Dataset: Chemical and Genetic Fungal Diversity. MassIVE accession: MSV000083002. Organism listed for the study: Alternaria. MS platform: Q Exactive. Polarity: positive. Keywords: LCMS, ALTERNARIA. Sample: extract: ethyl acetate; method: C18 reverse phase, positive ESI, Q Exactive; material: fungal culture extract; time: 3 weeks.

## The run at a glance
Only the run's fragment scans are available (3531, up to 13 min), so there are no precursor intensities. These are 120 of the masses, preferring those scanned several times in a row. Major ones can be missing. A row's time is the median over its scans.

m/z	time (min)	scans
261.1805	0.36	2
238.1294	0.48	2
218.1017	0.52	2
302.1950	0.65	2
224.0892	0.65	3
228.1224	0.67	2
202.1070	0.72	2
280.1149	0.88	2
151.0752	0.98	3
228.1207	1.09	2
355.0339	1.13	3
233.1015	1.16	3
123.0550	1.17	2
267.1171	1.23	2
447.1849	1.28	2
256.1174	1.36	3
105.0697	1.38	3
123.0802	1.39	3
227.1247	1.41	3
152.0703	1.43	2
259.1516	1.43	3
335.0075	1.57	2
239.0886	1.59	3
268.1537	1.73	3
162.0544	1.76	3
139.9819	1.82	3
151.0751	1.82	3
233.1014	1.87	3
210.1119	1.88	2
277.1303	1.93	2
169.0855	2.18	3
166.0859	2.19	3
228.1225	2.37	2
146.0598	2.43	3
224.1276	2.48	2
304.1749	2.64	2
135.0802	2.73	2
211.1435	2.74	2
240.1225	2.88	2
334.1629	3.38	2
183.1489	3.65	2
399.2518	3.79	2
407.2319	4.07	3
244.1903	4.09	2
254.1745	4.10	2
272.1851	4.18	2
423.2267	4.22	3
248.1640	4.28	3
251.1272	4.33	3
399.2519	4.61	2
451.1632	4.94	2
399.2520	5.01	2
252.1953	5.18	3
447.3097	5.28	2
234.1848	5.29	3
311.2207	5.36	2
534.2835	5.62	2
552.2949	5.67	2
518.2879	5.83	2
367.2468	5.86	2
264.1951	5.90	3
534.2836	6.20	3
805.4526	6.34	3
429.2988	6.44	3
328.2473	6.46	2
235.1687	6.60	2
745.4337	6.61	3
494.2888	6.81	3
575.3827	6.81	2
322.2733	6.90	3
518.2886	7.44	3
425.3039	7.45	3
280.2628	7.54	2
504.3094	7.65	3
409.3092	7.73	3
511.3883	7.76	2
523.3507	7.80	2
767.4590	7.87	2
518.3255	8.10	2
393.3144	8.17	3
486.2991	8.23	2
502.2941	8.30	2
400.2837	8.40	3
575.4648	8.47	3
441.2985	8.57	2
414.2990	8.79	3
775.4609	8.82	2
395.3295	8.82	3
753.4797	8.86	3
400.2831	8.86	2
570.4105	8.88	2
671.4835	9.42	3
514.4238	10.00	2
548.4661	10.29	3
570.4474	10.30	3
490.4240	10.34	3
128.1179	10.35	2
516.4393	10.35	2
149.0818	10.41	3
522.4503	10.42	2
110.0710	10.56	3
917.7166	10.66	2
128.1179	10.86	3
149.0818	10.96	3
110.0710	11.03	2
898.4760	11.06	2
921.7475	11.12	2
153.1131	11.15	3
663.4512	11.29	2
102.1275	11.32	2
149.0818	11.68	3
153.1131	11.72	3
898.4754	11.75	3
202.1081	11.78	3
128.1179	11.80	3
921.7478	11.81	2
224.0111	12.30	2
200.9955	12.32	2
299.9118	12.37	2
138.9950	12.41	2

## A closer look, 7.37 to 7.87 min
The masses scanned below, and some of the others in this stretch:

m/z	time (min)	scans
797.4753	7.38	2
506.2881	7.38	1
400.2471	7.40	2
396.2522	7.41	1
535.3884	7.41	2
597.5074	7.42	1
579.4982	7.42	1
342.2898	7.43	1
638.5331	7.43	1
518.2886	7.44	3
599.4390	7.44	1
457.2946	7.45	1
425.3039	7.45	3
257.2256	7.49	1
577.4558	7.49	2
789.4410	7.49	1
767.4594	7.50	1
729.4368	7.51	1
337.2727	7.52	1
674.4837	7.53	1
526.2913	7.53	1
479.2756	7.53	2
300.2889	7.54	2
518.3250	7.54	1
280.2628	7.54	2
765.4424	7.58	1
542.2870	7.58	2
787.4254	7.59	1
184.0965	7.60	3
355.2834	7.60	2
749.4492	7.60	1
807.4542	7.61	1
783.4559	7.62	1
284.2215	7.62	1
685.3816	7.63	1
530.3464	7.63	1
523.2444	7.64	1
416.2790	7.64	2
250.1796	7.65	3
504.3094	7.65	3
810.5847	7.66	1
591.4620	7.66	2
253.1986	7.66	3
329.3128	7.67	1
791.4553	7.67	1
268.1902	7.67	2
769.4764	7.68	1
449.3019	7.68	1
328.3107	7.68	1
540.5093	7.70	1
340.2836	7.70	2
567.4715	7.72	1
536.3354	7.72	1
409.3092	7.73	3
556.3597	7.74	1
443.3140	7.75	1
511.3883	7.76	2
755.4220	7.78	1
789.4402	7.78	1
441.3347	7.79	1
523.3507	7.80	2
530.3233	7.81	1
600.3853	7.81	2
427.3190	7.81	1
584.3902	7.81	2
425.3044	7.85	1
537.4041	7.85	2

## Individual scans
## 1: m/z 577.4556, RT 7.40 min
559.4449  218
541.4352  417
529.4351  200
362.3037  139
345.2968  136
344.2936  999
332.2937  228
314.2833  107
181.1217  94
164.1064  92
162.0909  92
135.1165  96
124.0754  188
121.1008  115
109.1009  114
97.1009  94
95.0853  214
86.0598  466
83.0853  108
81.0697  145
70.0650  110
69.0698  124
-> The ion is C34H61N2O5+. (p = 0.99).
Annotated peaks:
m/z 69.0698 C5H9+
m/z 70.0650 C4H8N+
m/z 81.0697 C6H9+
m/z 83.0853 C6H11+
m/z 86.0598 C4H8NO+
m/z 95.0853 C7H11+
m/z 97.1009 C7H13+
m/z 109.1009 C8H13+
m/z 121.1008 C9H13+
m/z 124.0754 C7H10NO+
m/z 135.1165 C10H15+
m/z 162.0909 C10H12NO+
m/z 164.1064 C10H14NO+
m/z 181.1217 C11H17O2+
m/z 314.2833 C22H36N+
m/z 332.2937 C22H38NO+
m/z 344.2936 C23H38NO+
m/z 362.3037 C23H40NO2+
m/z 529.4351 C33H57N2O3+
m/z 541.4352 C34H57N2O3+
m/z 559.4449 C34H59N2O4+

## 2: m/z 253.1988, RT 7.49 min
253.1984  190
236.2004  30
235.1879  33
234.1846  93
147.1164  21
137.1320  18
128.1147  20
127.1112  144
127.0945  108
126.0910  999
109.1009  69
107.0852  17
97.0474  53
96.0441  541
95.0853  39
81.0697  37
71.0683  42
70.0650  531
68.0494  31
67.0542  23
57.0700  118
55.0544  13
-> The ion is C15H26NO2+. The selected precursor is its M+1 isotope peak. (p = 0.98)

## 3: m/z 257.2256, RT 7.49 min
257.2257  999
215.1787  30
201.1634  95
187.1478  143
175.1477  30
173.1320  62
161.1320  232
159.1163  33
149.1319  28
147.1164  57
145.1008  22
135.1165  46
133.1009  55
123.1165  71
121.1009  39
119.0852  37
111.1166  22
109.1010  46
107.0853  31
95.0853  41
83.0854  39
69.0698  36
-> The ion is C19H29+. (p = 1.00).
Annotated peaks:
m/z 69.0698 C5H9+
m/z 83.0854 C6H11+
m/z 95.0853 C7H11+
m/z 107.0853 C8H11+
m/z 109.1010 C8H13+
m/z 111.1166 C8H15+
m/z 119.0852 C9H11+
m/z 121.1009 C9H13+
m/z 123.1165 C9H15+
m/z 133.1009 C10H13+
m/z 135.1165 C10H15+
m/z 145.1008 C11H13+
m/z 147.1164 C11H15+
m/z 149.1319 C11H17+
m/z 159.1163 C12H15+
m/z 161.1320 C12H17+
m/z 173.1320 C13H17+
m/z 175.1477 C13H19+
m/z 187.1478 C14H19+
m/z 201.1634 C15H21+
m/z 215.1787 C16H23+
m/z 257.2257 C19H29+ precursor

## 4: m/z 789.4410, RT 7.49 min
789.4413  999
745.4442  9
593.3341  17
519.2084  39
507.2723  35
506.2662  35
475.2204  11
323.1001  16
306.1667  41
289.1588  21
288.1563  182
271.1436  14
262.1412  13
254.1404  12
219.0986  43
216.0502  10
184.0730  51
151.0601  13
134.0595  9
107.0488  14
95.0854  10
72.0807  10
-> By mass alone: 151.0601 C5H11O5+, 107.0488 C7H7O+, 95.0854 C7H11+, 72.0807 C4H10N+.

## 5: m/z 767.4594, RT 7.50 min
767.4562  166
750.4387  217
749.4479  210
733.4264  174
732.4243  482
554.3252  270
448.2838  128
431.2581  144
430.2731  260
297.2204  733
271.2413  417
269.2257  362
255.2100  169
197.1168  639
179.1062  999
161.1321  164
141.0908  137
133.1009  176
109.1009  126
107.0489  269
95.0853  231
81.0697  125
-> Neutral losses: H2O to 749.4479, H2O + NH3 to 732.4243. By mass alone: 161.1321 C12H17+, 141.0908 C8H13O2+, 133.1009 C10H13+, 109.1009 C8H13+, 107.0489 C7H7O+, 95.0853 C7H11+, 81.0697 C6H9+.

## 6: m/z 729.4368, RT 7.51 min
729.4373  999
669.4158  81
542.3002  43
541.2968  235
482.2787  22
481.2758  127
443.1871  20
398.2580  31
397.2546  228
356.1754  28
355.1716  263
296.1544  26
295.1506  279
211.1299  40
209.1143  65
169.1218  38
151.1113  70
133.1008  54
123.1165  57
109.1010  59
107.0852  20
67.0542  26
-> Neutral losses: C2H4O2 to 669.4158. By mass alone: 169.1218 C10H17O2+, 151.1113 C10H15O+, 133.1008 C10H13+, 123.1165 C9H15+, 109.1010 C8H13+, 107.0852 C8H11+, 67.0542 C5H7+.

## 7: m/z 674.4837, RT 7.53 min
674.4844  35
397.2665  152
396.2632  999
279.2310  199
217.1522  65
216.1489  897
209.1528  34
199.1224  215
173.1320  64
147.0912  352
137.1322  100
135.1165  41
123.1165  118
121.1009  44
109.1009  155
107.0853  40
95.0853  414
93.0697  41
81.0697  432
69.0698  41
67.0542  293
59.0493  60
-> By mass alone: 173.1320 C13H17+, 147.0912 C9H11N2+, 137.1322 C10H17+, 123.1165 C9H15+, 109.1009 C8H13+, 95.0853 C7H11+, 81.0697 C6H9+, 67.0542 C5H7+, 59.0493 C3H7O+.

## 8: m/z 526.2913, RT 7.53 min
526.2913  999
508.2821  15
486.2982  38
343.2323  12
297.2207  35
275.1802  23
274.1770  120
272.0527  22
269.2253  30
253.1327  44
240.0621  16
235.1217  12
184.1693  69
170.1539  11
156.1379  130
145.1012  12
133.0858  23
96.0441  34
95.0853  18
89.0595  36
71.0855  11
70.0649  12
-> C32H41NNaO4+; most likely C32H41NO4 as [M+Na]+. No structure assigned. Another ion of the same compound would help confirm this. (p = 0.80).
Annotated peaks:
m/z 70.0649 C4H8N+
m/z 71.0855 C5H11+
m/z 95.0853 C7H11+
m/z 96.0441 C5H6NO+
m/z 145.1012 C11H13+
m/z 156.1379 C9H18NO+
m/z 170.1539 C10H20NO+
m/z 184.1693 C11H22NO+
m/z 240.0621 C12H11NNaO3+
m/z 269.2253 C20H29+
m/z 274.1770 C15H25NNaO2+
m/z 297.2207 C21H29O+
m/z 508.2821 C32H39NNaO3+
m/z 526.2913 C32H41NNaO4+ precursor

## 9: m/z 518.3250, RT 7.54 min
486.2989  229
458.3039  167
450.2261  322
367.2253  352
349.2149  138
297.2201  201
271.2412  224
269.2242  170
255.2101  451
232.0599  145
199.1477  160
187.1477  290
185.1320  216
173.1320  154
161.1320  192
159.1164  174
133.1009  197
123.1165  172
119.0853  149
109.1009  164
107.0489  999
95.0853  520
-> Tentative formulas, best first: C33H44NO4+, score 0.78. Under C33H44NO4+: assigned product ions: 486.2989 C32H40NO3+, 458.3039 C31H40NO2+, 367.2253 C24H31O3+, 349.2149 C24H29O2+, 297.2201 C21H29O+, 271.2412 C20H31+, 255.2101 C19H27+, 232.0599 C12H10NO4+, 199.1477 C15H19+, 187.1477 C14H19+, 185.1320 C14H17+, 173.1320 C13H17+, 161.1320 C12H17+, 159.1164 C12H15+, 133.1009 C10H13+, 123.1165 C9H15+, 119.0853 C9H11+, 109.1009 C8H13+, 107.0489 C7H7O+, 95.0853 C7H11+. Neutral losses: CH4O to 486.2989, C2H4O2 to 458.3039.

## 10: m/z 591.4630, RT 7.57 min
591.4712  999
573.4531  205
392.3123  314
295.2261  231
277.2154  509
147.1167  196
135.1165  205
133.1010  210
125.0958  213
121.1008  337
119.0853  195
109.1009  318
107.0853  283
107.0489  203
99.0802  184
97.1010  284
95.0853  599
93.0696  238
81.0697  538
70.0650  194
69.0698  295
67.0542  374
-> Tentative formulas, best first: C35H64N2O3P+, score 0.23. Neutral losses: H2O to 573.4531. By mass alone: 147.1167 C11H15+, 135.1165 C10H15+, 133.1010 C10H13+, 125.0958 C8H13O+, 121.1008 C9H13+, 119.0853 C9H11+, 109.1009 C8H13+, 107.0853 C8H11+, 107.0489 C7H7O+, 99.0802 C6H11O+, 97.1010 C7H13+, 95.0853 C7H11+, 93.0696 C7H9+, 81.0697 C6H9+, 70.0650 C4H8N+, 69.0698 C5H9+, 67.0542 C5H7+. Commonly read as 70.0650 (proline immonium), though other structures fit.

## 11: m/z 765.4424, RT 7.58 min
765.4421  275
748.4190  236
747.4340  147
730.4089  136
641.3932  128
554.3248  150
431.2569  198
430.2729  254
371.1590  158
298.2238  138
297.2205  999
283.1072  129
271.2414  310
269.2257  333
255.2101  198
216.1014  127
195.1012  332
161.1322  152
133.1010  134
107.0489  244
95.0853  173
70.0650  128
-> Neutral losses: H2O to 747.4340. By mass alone: 161.1322 C12H17+, 133.1010 C10H13+, 107.0489 C7H7O+, 95.0853 C7H11+, 70.0650 C4H8N+.

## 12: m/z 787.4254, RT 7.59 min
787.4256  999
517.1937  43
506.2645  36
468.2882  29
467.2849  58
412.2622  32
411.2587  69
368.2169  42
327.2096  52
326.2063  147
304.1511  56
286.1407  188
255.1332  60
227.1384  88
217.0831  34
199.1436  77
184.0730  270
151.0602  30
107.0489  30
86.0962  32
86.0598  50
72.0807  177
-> By mass alone: 151.0602 C5H11O5+, 107.0489 C7H7O+, 86.0962 C5H12N+, 86.0598 C4H8NO+, 72.0807 C4H10N+.

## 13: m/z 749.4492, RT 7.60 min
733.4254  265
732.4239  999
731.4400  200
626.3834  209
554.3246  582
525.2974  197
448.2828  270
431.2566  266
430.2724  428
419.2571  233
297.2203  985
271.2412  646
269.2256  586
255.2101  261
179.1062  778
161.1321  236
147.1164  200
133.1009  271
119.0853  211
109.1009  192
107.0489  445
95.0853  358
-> Tentative formulas, best first: C47H61N2O6+, score 0.31. Neutral losses: NH3 to 732.4239, H2O to 731.4400. By mass alone: 161.1321 C12H17+, 147.1164 C11H15+, 133.1009 C10H13+, 119.0853 C9H11+, 109.1009 C8H13+, 107.0489 C7H7O+, 95.0853 C7H11+.

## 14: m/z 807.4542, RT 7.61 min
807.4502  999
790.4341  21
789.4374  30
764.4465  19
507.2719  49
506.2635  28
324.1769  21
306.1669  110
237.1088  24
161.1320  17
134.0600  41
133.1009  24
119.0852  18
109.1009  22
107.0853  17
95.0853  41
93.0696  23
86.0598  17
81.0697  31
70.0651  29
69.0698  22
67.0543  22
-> By mass alone: 161.1320 C12H17+, 133.1009 C10H13+, 119.0852 C9H11+, 109.1009 C8H13+, 107.0853 C8H11+, 95.0853 C7H11+, 93.0696 C7H9+, 86.0598 C4H8NO+, 81.0697 C6H9+, 70.0651 C4H8N+, 69.0698 C5H9+, 67.0543 C5H7+. Commonly read as 70.0651 (proline immonium), though other structures fit.

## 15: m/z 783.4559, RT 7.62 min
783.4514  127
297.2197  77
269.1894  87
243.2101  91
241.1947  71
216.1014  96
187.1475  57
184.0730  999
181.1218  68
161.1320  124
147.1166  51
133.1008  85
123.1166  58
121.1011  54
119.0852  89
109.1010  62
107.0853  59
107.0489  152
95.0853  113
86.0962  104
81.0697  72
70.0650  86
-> By mass alone: 161.1320 C12H17+, 147.1166 C11H15+, 133.1008 C10H13+, 123.1166 C9H15+, 121.1011 C9H13+, 119.0852 C9H11+, 109.1010 C8H13+, 107.0853 C8H11+, 107.0489 C7H7O+, 95.0853 C7H11+, 86.0962 C5H12N+, 81.0697 C6H9+, 70.0650 C4H8N+.

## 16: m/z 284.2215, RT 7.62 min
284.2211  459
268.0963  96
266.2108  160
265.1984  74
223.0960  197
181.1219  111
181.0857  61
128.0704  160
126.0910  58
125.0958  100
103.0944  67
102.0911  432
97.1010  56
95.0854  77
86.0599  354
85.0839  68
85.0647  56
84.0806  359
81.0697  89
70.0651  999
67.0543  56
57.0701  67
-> The ion is C16H30NO3+. (p = 1.00).
Annotated peaks:
m/z 57.0701 C4H9+
m/z 67.0543 C5H7+
m/z 70.0651 C4H8N+
m/z 81.0697 C6H9+
m/z 84.0806 C5H10N+
m/z 85.0647 C5H9O+
m/z 86.0599 C4H8NO+
m/z 95.0854 C7H11+
m/z 97.1010 C7H13+
m/z 102.0911 C5H12NO+
m/z 125.0958 C8H13O+
m/z 126.0910 C7H12NO+
m/z 128.0704 C6H10NO2+
m/z 181.1219 C11H17O2+
m/z 266.2108 C16H28NO2+
m/z 284.2211 C16H30NO3+ precursor

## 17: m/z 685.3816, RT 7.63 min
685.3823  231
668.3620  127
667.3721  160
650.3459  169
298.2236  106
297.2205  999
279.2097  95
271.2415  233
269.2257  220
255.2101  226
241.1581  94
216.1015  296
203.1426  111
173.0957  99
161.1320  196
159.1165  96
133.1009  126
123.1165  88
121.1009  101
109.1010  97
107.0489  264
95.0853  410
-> Tentative formulas, best first: C41H53N2O7+, score 0.10. Neutral losses: H2O to 667.3721, H2O + NH3 to 650.3459. By mass alone: 161.1320 C12H17+, 159.1165 C12H15+, 133.1009 C10H13+, 123.1165 C9H15+, 121.1009 C9H13+, 109.1010 C8H13+, 107.0489 C7H7O+, 95.0853 C7H11+.

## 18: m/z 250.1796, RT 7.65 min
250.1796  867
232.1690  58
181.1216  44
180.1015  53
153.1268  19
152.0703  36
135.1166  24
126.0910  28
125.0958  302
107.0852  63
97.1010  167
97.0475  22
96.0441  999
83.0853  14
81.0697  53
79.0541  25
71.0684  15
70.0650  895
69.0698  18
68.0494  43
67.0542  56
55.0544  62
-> Tentatively 1-(2,3-dihydro-1H-pyrrol-1-yl)-2-methyldec-8-ene-1,3-dione, CC=CCCCCC(=O)C(C)C(=O)N1C=CCC1 (C15H23NO2, [M+H]+). (p = 0.51).
Annotated peaks:
m/z 55.0544 C4H7+
m/z 67.0542 C5H7+
m/z 68.0494 C4H6N+
m/z 70.0650 C4H8N+
m/z 81.0697 C6H9+
m/z 96.0441 C5H6NO+
m/z 97.1010 C7H13+
m/z 107.0852 C8H11+
m/z 125.0958 C8H13O+
m/z 180.1015 C10H14NO2+
m/z 181.1216 C11H17O2+
m/z 232.1690 C15H22NO+
m/z 250.1796 C15H24NO2+ precursor
Ranked candidates for C15H23NO2 [M+H]+:
1-(2,3-dihydro-1H-pyrrol-1-yl)-2-methyldec-8-ene-1,3-dione, CC=CCCCCC(=O)C(C)C(=O)N1C=CCC1 (51%)
something else (49%)

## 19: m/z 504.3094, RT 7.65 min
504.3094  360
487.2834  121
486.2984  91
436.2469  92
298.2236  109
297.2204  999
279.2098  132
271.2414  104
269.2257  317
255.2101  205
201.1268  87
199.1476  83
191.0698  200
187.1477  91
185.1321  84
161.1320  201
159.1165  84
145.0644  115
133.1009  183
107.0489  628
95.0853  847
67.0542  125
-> The ion is C32H42NO4+. (p = 0.99).
Annotated peaks:
m/z 67.0542 C5H7+
m/z 95.0853 C7H11+
m/z 107.0489 C7H7O+
m/z 133.1009 C10H13+
m/z 145.0644 C10H9O+
m/z 159.1165 C12H15+
m/z 161.1320 C12H17+
m/z 185.1321 C14H17+
m/z 187.1477 C14H19+
m/z 191.0698 C11H11O3+
m/z 199.1476 C15H19+
m/z 201.1268 C14H17O+
m/z 255.2101 C19H27+
m/z 269.2257 C20H29+
m/z 271.2414 C20H31+
m/z 279.2098 C21H27+
m/z 297.2204 C21H29O+
m/z 436.2469 C27H34NO4+
m/z 486.2984 C32H40NO3+
m/z 487.2834 C32H39O4+
m/z 504.3094 C32H42NO4+ precursor

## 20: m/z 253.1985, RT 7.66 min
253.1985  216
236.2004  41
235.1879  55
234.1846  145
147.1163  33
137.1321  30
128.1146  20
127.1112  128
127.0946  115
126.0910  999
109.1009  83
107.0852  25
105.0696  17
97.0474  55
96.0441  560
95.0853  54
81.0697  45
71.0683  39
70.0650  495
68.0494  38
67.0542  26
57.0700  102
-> The ion is C15H26NO2+. The selected precursor is its M+1 isotope peak. (p = 0.98)

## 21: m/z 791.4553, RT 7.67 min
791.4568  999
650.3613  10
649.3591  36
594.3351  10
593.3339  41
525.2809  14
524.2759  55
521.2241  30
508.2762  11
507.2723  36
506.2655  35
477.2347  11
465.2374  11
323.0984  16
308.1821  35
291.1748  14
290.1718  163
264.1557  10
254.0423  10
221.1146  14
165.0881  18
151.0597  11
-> By mass alone: 151.0597 C5H11O5+.

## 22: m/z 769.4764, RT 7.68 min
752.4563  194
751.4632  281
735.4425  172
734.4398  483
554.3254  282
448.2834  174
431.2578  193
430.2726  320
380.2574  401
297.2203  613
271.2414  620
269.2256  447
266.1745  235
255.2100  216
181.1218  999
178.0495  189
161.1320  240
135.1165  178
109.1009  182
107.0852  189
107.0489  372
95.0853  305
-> Ion formula probably C43H71NaO8P+. Another ion of the same compound would help confirm this. (p = 0.65).
Annotated peaks:
m/z 95.0853 C7H11+
m/z 107.0489 C7H7O+
m/z 107.0852 C8H11+
m/z 109.1009 C8H13+
m/z 135.1165 C10H15+
m/z 161.1320 C12H17+
m/z 181.1218 C11H17O2+
m/z 255.2100 C19H27+
m/z 269.2256 C20H29+
m/z 271.2414 C20H31+
m/z 297.2203 C21H29O+
m/z 751.4632 C43H69NaO7P+

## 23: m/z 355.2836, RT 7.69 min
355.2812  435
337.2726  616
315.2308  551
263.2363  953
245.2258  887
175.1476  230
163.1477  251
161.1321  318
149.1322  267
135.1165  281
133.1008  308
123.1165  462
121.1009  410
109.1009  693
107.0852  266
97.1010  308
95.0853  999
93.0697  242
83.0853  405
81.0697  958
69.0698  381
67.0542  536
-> C21H39O4+; most likely C21H38O4 as [M+H]+. No structure assigned. (p = 0.97).
Annotated peaks:
m/z 67.0542 C5H7+
m/z 69.0698 C5H9+
m/z 81.0697 C6H9+
m/z 83.0853 C6H11+
m/z 93.0697 C7H9+
m/z 95.0853 C7H11+
m/z 97.1010 C7H13+
m/z 107.0852 C8H11+
m/z 109.1009 C8H13+
m/z 121.1009 C9H13+
m/z 123.1165 C9H15+
m/z 133.1008 C10H13+
m/z 135.1165 C10H15+
m/z 149.1322 C11H17+
m/z 161.1321 C12H17+
m/z 163.1477 C12H19+
m/z 175.1476 C13H19+
m/z 245.2258 C18H29+
m/z 263.2363 C18H31O+
m/z 337.2726 C21H37O3+
m/z 355.2812 C21H39O4+ precursor

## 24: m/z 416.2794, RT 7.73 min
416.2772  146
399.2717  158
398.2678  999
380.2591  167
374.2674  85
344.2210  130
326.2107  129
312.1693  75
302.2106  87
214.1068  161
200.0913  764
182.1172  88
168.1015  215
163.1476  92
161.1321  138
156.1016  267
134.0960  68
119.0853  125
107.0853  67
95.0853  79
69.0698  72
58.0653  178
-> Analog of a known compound (CCC(C)c1c(O)c(C(=O)C2C3C(C)CC(C)CC3C=CC2C2(C)OC2C)c(O)n1C); mass difference -14.0157, -CH2. That gives C25H37NO4 ([M+H]+). Suggests one CH2 fewer (demethylated form or lower homolog). The link is tentative.
Annotated peaks:
m/z 69.0698 C5H9+
m/z 95.0853 C7H11+
m/z 107.0853 C8H11+
m/z 119.0853 C9H11+
m/z 156.1016 C8H14NO2+
m/z 161.1321 C12H17+
m/z 163.1476 C12H19+
m/z 168.1015 C9H14NO2+
m/z 182.1172 C10H16NO2+
m/z 200.0913 C9H14NO4+
m/z 214.1068 C10H16NO4+
m/z 302.2106 C19H28NO2+
m/z 326.2107 C21H28NO2+
m/z 344.2210 C21H30NO3+
m/z 374.2674 C23H36NO3+
m/z 398.2678 C25H36NO3+
m/z 416.2772 C25H38NO4+ precursor

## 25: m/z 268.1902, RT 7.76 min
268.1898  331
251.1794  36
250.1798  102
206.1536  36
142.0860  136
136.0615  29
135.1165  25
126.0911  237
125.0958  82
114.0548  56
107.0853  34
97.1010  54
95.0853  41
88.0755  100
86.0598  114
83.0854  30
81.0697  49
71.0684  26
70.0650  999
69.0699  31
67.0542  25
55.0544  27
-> The ion is C15H26NO3+. (p = 1.00).
Annotated peaks:
m/z 70.0650 C4H8N+
m/z 81.0697 C6H9+
m/z 86.0598 C4H8NO+
m/z 88.0755 C4H10NO+
m/z 95.0853 C7H11+
m/z 97.1010 C7H13+
m/z 114.0548 C5H8NO2+
m/z 125.0958 C8H13O+
m/z 126.0911 C7H12NO+
m/z 142.0860 C7H12NO2+
m/z 250.1798 C15H24NO2+
m/z 268.1898 C15H26NO3+ precursor
Ranked candidates for C15H25NO3 [M+H]+:
1-(2-hydroxypyrrolidin-1-yl)-2-methyldec-8-ene-1,3-dione, CC=CCCCCC(=O)C(C)C(=O)N1CCCC1O (8%)
CC=CC(O)CCCC1OC2CCCN2C(=O)C1C (4%)
something else (88%)

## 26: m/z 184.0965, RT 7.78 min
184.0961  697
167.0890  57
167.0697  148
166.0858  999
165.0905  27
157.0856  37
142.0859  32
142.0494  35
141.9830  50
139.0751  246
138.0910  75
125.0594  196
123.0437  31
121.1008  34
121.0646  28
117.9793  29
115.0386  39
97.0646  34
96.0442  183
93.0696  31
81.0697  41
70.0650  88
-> C9H14NO3+; most likely C9H13NO3 as [M+H]+. No structure assigned. (p = 0.80).
Annotated peaks:
m/z 70.0650 C4H8N+
m/z 81.0697 C6H9+
m/z 96.0442 C5H6NO+
m/z 125.0594 C7H9O2+
m/z 138.0910 C8H12NO+
m/z 139.0751 C8H11O2+
m/z 166.0858 C9H12NO2+
m/z 167.0697 C9H11O3+
m/z 184.0961 C9H14NO3+ precursor
Ranked candidates for C9H13NO3 [M+H]+:
3-Aipta, CC(=O)C1=C(O)C(C(C)C)NC1=O (16%)
something else (84%)

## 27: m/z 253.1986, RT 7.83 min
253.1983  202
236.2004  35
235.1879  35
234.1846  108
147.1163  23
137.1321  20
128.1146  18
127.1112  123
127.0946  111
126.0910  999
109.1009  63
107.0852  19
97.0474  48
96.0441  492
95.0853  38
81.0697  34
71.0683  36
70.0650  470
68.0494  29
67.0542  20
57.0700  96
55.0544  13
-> The ion is C15H26NO2+. The selected precursor is its M+1 isotope peak. (p = 0.98)

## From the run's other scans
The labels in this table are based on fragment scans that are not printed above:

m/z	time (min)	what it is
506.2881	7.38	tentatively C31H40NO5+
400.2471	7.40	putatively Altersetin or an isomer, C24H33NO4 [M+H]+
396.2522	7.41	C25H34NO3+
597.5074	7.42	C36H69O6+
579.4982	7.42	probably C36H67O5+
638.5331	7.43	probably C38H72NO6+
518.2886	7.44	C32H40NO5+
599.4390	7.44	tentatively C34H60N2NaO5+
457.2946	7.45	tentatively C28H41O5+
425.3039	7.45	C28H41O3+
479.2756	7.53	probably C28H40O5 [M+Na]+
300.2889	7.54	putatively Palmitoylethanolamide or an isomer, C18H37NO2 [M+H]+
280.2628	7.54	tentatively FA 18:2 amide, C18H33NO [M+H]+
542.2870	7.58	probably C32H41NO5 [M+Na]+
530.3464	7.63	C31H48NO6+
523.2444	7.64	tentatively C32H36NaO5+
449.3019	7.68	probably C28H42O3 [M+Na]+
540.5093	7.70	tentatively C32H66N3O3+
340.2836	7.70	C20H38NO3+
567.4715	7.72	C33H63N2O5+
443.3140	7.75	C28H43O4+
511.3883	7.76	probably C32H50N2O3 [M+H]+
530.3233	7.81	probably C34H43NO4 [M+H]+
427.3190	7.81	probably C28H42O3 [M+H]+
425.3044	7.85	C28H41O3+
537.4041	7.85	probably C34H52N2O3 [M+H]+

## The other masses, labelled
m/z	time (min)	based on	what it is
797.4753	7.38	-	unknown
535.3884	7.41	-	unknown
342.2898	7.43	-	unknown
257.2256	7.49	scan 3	C19H29+
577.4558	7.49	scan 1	C34H61N2O5+
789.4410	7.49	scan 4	unknown
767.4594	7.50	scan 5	unknown
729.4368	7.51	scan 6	unknown
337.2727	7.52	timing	probably [M+H-H2O]+ of the molecule that gives 355.2834 (C21H38O4)
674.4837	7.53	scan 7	unknown
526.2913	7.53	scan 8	probably C32H41NO4 [M+Na]+
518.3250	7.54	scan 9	unknown
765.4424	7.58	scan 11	unknown
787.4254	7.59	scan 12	unknown
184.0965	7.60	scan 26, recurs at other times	probably C9H13NO3 [M+H]+ (perhaps background, or a peak's tail)
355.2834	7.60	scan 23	probably C21H38O4 [M+H]+
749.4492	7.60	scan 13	unknown
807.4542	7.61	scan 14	unknown
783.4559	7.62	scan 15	unknown
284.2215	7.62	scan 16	C16H30NO3+
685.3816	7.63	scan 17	unknown
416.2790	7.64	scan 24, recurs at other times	probably C25H37NO4 [M+H]+ (perhaps background, or a peak's tail)
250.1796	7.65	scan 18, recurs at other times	tentatively 1-(2,3-dihydro-1H-pyrrol-1-yl)-2-methyldec-8-ene-1,3-dione, C15H23NO2 [M+H]+ (perhaps background, or a peak's tail)
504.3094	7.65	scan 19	C32H42NO4+
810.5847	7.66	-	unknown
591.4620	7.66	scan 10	unknown
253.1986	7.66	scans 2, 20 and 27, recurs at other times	perhaps an isotope peak of C15H26NO2+ (perhaps background, or a peak's tail)
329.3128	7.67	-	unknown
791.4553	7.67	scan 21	unknown
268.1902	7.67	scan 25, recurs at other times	C15H26NO3+ (perhaps background, or a peak's tail)
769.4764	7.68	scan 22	tentatively C43H71NaO8P+
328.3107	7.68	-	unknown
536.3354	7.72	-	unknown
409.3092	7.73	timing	probably [M+H-H2O]+ of the molecule that gives 427.3190 (C28H42O3)
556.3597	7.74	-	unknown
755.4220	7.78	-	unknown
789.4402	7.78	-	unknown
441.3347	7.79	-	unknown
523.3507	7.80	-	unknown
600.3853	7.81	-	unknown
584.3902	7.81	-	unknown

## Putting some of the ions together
- At 7.60 min, 2 masses probably come from one molecule, C21H38O4: 355.2834 [M+H]+ and 337.2727 [M+H-H2O]+.
- At 7.81 min, 2 masses probably come from one molecule, C28H42O3: 427.3190 [M+H]+ and 409.3092 [M+H-H2O]+.